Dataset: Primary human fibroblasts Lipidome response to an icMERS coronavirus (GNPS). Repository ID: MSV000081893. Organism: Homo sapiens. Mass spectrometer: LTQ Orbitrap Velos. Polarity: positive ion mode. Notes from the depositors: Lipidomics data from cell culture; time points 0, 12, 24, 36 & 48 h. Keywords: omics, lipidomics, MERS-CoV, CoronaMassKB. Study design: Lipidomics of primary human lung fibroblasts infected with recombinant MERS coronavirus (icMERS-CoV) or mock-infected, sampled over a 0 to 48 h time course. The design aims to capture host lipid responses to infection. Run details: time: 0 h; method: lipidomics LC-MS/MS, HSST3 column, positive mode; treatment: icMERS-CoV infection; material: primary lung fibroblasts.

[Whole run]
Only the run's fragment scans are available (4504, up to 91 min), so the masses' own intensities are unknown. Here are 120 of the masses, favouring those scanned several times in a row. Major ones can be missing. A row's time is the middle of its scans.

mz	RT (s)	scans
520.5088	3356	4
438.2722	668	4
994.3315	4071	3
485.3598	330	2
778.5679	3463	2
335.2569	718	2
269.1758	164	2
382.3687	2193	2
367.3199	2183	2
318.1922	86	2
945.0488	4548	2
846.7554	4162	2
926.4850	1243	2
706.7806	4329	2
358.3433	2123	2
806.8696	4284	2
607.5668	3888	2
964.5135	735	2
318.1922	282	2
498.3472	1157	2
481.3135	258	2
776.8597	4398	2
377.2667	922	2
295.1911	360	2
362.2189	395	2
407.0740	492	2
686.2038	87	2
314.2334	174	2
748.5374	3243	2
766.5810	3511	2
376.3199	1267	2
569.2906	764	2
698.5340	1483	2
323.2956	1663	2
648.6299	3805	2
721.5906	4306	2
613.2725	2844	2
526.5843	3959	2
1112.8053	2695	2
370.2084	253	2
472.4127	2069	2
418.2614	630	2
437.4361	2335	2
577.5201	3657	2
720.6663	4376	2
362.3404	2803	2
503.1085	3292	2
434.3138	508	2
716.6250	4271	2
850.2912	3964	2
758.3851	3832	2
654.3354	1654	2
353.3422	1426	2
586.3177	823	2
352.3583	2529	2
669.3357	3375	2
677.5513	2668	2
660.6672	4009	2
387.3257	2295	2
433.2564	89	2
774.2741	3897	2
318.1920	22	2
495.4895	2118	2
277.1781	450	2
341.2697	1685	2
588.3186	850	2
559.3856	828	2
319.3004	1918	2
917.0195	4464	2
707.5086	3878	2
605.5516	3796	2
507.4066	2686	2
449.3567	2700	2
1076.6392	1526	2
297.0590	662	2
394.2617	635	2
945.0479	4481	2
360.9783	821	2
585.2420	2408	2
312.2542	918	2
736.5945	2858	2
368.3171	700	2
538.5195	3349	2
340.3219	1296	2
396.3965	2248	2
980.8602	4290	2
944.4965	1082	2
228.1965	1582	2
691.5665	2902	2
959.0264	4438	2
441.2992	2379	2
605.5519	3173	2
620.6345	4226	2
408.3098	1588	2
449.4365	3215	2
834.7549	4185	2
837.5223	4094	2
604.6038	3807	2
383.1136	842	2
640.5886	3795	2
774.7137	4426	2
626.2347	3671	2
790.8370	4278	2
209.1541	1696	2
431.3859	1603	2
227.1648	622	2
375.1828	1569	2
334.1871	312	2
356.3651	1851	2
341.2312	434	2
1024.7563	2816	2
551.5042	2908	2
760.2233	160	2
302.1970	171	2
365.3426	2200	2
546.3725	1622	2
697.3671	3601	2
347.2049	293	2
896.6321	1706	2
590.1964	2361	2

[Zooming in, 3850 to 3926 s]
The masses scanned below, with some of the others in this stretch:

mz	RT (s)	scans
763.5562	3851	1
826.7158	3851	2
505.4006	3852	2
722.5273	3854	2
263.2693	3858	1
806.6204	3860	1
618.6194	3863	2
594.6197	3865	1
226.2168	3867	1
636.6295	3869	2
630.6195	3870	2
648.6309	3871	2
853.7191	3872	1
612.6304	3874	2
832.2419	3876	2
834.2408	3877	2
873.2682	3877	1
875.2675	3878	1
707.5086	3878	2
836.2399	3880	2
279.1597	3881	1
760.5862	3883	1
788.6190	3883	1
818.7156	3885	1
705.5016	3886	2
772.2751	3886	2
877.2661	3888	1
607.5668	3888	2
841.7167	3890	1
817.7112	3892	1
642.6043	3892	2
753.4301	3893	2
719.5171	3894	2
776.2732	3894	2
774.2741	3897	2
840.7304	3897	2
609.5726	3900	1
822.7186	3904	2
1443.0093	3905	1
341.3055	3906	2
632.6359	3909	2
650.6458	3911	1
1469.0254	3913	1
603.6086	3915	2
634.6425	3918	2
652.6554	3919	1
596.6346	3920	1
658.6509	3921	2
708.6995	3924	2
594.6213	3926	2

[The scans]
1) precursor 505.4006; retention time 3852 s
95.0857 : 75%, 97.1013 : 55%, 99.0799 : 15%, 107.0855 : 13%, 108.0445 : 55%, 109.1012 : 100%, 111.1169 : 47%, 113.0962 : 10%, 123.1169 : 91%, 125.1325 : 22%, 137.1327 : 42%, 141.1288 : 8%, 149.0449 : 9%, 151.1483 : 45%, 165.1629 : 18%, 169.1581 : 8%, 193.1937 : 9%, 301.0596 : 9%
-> Low-mass fragments fit 123.1169 C9H15+, 111.1169 C8H15+, 109.1012 C8H13+, 97.1013 C7H13+, 95.0857 C7H11+. Tentative formulas, best first: C30H53N2O4+ 0.63. Top candidate: [M+H]+ of C30H52N2O4. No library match.

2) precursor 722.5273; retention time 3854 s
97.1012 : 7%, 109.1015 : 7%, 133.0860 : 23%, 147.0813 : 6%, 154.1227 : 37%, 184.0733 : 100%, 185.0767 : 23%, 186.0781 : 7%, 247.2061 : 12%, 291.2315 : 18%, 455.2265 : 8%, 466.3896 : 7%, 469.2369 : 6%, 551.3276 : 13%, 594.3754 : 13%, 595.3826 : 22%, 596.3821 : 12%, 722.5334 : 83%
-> Low-mass fragments fit 109.1015 C8H13+, 97.1012 C7H13+. Formula: undetermined. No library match.

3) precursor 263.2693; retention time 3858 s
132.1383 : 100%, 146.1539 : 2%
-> Ion formula probably C14H35N2O2+. Estimated probability 0.74.

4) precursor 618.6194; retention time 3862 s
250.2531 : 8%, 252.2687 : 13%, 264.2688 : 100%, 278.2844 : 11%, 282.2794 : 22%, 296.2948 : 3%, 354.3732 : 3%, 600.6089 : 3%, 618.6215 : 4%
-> Lipid: Cer 18:1;O2/23:0 (C41H81NO3, [M+H-H2O]+). Double-bond positions are not determined.

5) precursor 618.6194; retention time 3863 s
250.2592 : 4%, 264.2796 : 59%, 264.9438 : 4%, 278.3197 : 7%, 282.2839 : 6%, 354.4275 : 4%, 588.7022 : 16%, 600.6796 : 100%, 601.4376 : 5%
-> Ion formula probably C41H80NO2+. Some main peaks are unassigned, so the spectrum may be mixed.

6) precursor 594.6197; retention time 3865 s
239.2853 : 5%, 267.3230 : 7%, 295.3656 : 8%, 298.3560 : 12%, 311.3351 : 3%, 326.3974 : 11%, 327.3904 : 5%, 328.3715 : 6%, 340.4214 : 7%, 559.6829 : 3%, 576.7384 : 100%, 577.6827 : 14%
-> Ion formula probably C39H80NO2+. A better scan would help confirm this.

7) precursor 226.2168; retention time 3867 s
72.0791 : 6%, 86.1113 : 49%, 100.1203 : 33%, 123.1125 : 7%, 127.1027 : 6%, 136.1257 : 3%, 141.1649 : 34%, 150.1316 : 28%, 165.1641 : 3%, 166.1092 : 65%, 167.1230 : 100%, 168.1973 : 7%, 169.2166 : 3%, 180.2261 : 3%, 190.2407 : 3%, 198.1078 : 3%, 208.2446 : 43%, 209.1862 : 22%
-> Ion formula probably C14H28NO+. A better scan would help confirm this. Some main peaks are unassigned, so the spectrum may be mixed.

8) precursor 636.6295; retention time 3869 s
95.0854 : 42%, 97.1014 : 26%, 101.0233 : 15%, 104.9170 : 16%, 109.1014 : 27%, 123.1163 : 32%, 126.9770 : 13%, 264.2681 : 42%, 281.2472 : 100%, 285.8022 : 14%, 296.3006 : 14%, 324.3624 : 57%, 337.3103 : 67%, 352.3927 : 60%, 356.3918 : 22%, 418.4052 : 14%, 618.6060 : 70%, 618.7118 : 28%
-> Probably Cer 41:1;O2, C41H81NO3, as [M+H]+. Estimated probability 0.86.

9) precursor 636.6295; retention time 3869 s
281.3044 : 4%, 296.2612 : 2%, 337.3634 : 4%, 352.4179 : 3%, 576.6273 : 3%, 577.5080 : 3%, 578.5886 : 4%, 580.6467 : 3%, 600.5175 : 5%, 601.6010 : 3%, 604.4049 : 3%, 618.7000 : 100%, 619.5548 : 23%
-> Ion formula probably C41H82NO3+. A better scan would help confirm this.

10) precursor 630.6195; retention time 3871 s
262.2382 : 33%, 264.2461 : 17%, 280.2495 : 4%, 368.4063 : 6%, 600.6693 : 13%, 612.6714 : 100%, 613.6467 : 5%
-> The ion is C42H80NO2+. A better scan would help confirm this. Some main peaks are unassigned, so the spectrum may be mixed.

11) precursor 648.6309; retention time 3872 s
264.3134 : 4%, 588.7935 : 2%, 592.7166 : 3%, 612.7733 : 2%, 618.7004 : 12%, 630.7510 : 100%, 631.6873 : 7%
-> The ion is C42H82NO3+. A better scan would help confirm this. Some main peaks are unassigned, so the spectrum may be mixed.

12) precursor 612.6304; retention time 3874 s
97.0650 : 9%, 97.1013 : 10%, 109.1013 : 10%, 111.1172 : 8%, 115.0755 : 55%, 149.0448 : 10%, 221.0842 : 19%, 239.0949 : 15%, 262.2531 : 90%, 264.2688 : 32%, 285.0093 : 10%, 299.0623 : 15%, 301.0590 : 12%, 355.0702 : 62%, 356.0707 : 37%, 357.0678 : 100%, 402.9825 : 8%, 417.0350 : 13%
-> Low-mass fragments fit 111.1172 C8H15+, 109.1013 C8H13+, 97.1013 C7H13+. Formula: undetermined. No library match.

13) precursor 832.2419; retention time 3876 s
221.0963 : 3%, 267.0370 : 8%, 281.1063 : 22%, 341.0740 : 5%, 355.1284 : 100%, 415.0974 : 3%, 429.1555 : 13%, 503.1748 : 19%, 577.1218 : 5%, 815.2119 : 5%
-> Reads as siloxane background ion. A better scan would help confirm this. Estimated probability 0.93.

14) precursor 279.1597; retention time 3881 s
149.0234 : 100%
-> [M+H]+ of C16H22O4; a weak lead is Dibutyl phthalate, CCCCOC(=O)c1ccccc1C(=O)OCCCC or something close to it. Estimated probability 0.52. Class: Benzene and substituted derivatives.

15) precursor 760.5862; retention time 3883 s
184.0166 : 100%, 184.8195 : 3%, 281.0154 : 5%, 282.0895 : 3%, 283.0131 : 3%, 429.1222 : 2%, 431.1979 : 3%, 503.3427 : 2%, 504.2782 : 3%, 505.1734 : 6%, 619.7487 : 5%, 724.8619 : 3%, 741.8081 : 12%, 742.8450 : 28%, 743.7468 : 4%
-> Probably PC 34:1, C42H82NO8P, as [M+H]+. Estimated probability 0.77.

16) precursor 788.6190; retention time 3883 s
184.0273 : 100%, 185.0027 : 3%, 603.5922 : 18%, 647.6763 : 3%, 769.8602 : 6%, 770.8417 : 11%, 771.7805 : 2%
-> Ion formula probably C44H87NO8P+. A better scan would help confirm this.

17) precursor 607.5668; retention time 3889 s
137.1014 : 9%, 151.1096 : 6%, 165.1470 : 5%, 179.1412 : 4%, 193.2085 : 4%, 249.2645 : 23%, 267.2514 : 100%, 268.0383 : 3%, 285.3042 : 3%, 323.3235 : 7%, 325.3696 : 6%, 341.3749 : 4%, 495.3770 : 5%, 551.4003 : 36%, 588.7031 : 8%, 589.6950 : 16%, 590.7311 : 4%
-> The ion is C39H75O4+. A better scan would help confirm this.

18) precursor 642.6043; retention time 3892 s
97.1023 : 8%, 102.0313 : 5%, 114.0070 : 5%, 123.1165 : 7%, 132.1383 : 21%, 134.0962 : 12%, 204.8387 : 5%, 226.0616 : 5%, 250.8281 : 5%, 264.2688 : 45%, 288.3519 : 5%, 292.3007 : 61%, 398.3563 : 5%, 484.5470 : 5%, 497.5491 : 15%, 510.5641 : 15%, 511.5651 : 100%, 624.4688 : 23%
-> Precursor loses C5H8O4 to 510.5641. Ion formula probably C39H80NO5+. Estimated probability 0.71.

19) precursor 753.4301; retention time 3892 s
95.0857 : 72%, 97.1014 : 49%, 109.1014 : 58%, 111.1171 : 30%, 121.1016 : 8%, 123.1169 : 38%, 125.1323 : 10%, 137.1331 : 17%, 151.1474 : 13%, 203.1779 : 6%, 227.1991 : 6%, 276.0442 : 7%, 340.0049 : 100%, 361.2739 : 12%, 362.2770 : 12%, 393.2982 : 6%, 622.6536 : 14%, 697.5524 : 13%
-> Low-mass fragments fit 123.1169 C9H15+, 111.1171 C8H15+, 109.1014 C8H13+, 97.1014 C7H13+, 95.0857 C7H11+. Formula: undetermined. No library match.

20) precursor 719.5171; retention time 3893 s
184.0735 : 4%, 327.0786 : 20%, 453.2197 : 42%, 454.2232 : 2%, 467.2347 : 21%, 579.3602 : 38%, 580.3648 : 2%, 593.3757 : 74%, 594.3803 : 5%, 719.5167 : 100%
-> Likely formula C46H71O4P ([M+H]+, ion C46H72O4P+). Estimated probability 0.72.

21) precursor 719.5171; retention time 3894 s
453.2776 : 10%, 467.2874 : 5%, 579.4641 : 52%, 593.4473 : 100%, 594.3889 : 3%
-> Ion formula probably C46H72O4P+. A better scan would help confirm this. Estimated probability 0.72.

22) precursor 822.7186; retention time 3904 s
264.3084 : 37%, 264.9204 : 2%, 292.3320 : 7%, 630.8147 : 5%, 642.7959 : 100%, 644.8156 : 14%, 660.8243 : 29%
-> The ion is C50H96NO7+. A better scan would help confirm this. Some main peaks are unassigned, so the spectrum may be mixed.

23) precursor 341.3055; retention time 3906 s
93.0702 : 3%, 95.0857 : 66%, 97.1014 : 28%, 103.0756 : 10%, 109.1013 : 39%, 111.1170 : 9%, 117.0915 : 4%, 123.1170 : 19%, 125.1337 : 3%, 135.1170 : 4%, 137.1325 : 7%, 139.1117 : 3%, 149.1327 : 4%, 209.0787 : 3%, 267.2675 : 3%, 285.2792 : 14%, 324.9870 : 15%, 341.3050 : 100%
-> Assigned product ions: 285.2792 C18H37O2+, 123.1170 C9H15+, 109.1013 C8H13+, 103.0756 C5H11O2+, 97.1014 C7H13+, 95.0857 C7H11+. Probably MG 18:0, C21H42O4, as [M+H-H2O]+. Estimated probability 0.81.

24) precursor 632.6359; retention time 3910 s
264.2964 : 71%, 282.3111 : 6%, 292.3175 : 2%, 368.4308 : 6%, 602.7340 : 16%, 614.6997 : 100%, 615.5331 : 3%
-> The ion is C42H82NO2+. A better scan would help confirm this. Some main peaks are unassigned, so the spectrum may be mixed.

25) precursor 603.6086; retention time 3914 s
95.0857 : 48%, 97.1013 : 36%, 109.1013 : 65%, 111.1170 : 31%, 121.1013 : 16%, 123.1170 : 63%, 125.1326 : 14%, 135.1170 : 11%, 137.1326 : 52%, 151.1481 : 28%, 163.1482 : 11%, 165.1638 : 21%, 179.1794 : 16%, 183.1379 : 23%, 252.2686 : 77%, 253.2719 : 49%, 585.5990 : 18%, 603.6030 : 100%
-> Precursor loses H2O to 585.5990. Low-mass fragments fit 137.1326 C10H17+, 123.1170 C9H15+, 109.1013 C8H13+, 97.1013 C7H13+, 95.0857 C7H11+. Formula: undetermined. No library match.

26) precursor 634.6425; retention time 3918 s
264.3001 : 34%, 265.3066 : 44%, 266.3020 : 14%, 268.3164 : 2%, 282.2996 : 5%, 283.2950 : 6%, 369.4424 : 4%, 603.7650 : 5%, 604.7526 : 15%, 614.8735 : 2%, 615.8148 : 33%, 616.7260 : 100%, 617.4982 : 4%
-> Reads as inorganic or metal-containing ion. A better scan would help confirm this. Estimated probability 0.78.

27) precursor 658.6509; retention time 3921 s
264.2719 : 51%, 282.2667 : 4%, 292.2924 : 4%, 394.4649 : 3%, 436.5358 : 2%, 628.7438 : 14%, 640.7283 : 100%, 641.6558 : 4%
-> The ion is C44H84NO2+. A better scan would help confirm this. Some main peaks are unassigned, so the spectrum may be mixed.

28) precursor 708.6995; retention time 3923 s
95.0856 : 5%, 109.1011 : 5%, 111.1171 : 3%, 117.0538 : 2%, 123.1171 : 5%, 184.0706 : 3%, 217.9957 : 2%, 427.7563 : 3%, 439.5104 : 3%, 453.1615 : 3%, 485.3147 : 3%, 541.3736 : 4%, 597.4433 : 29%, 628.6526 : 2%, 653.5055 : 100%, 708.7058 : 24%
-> Low-mass fragments fit 123.1171 C9H15+, 109.1011 C8H13+. Formula: undetermined. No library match.

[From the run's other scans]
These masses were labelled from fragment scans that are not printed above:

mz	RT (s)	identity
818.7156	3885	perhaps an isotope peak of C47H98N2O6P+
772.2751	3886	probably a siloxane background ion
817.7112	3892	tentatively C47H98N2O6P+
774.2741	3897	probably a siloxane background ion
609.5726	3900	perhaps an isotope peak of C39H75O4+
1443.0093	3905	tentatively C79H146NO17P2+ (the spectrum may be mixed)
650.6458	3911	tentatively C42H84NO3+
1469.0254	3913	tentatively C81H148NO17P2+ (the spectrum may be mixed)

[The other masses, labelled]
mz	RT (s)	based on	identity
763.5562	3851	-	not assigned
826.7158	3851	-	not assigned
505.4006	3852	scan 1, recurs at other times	not assigned (perhaps background, or a peak's tail)
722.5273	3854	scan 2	not assigned
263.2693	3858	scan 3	tentatively C14H35N2O2+
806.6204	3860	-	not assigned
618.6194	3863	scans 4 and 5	Cer 18:1;O2/23:0, C41H81NO3 [M+H-H2O]+
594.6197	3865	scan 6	tentatively C39H80NO2+
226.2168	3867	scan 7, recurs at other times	tentatively C14H28NO+ (the spectrum may be mixed) (perhaps background, or a peak's tail)
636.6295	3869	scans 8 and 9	likely Cer 41:1;O2, C41H81NO3 [M+H]+
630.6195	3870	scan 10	probably C42H80NO2+ (the spectrum may be mixed)
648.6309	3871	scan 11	probably C42H82NO3+ (the spectrum may be mixed)
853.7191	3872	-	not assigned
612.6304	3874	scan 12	not assigned
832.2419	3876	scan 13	probably a siloxane background ion
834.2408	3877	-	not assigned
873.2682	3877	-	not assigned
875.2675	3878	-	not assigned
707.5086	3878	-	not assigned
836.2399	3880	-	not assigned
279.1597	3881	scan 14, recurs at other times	tentatively Dibutyl phthalate or an isomer, C16H22O4 [M+H]+, usually a lab contaminant (perhaps background, or a peak's tail)
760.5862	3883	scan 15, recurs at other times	likely PC 34:1, C42H82NO8P [M+H]+ (perhaps background, or a peak's tail)
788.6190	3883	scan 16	tentatively C44H87NO8P+
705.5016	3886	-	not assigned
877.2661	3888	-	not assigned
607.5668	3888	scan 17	probably C39H75O4+
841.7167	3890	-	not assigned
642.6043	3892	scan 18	tentatively C39H80NO5+
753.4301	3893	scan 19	not assigned
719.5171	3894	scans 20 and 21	probably C46H71O4P [M+H]+
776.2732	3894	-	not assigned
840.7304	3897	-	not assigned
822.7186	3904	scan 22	probably C50H96NO7+ (the spectrum may be mixed)
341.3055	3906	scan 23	likely MG 18:0, C21H42O4 [M+H-H2O]+
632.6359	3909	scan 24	probably C42H82NO2+ (the spectrum may be mixed)
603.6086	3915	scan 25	not assigned
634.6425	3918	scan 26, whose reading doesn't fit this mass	not assigned
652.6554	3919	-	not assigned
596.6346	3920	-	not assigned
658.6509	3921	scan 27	probably C44H84NO2+ (the spectrum may be mixed)
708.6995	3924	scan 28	not assigned
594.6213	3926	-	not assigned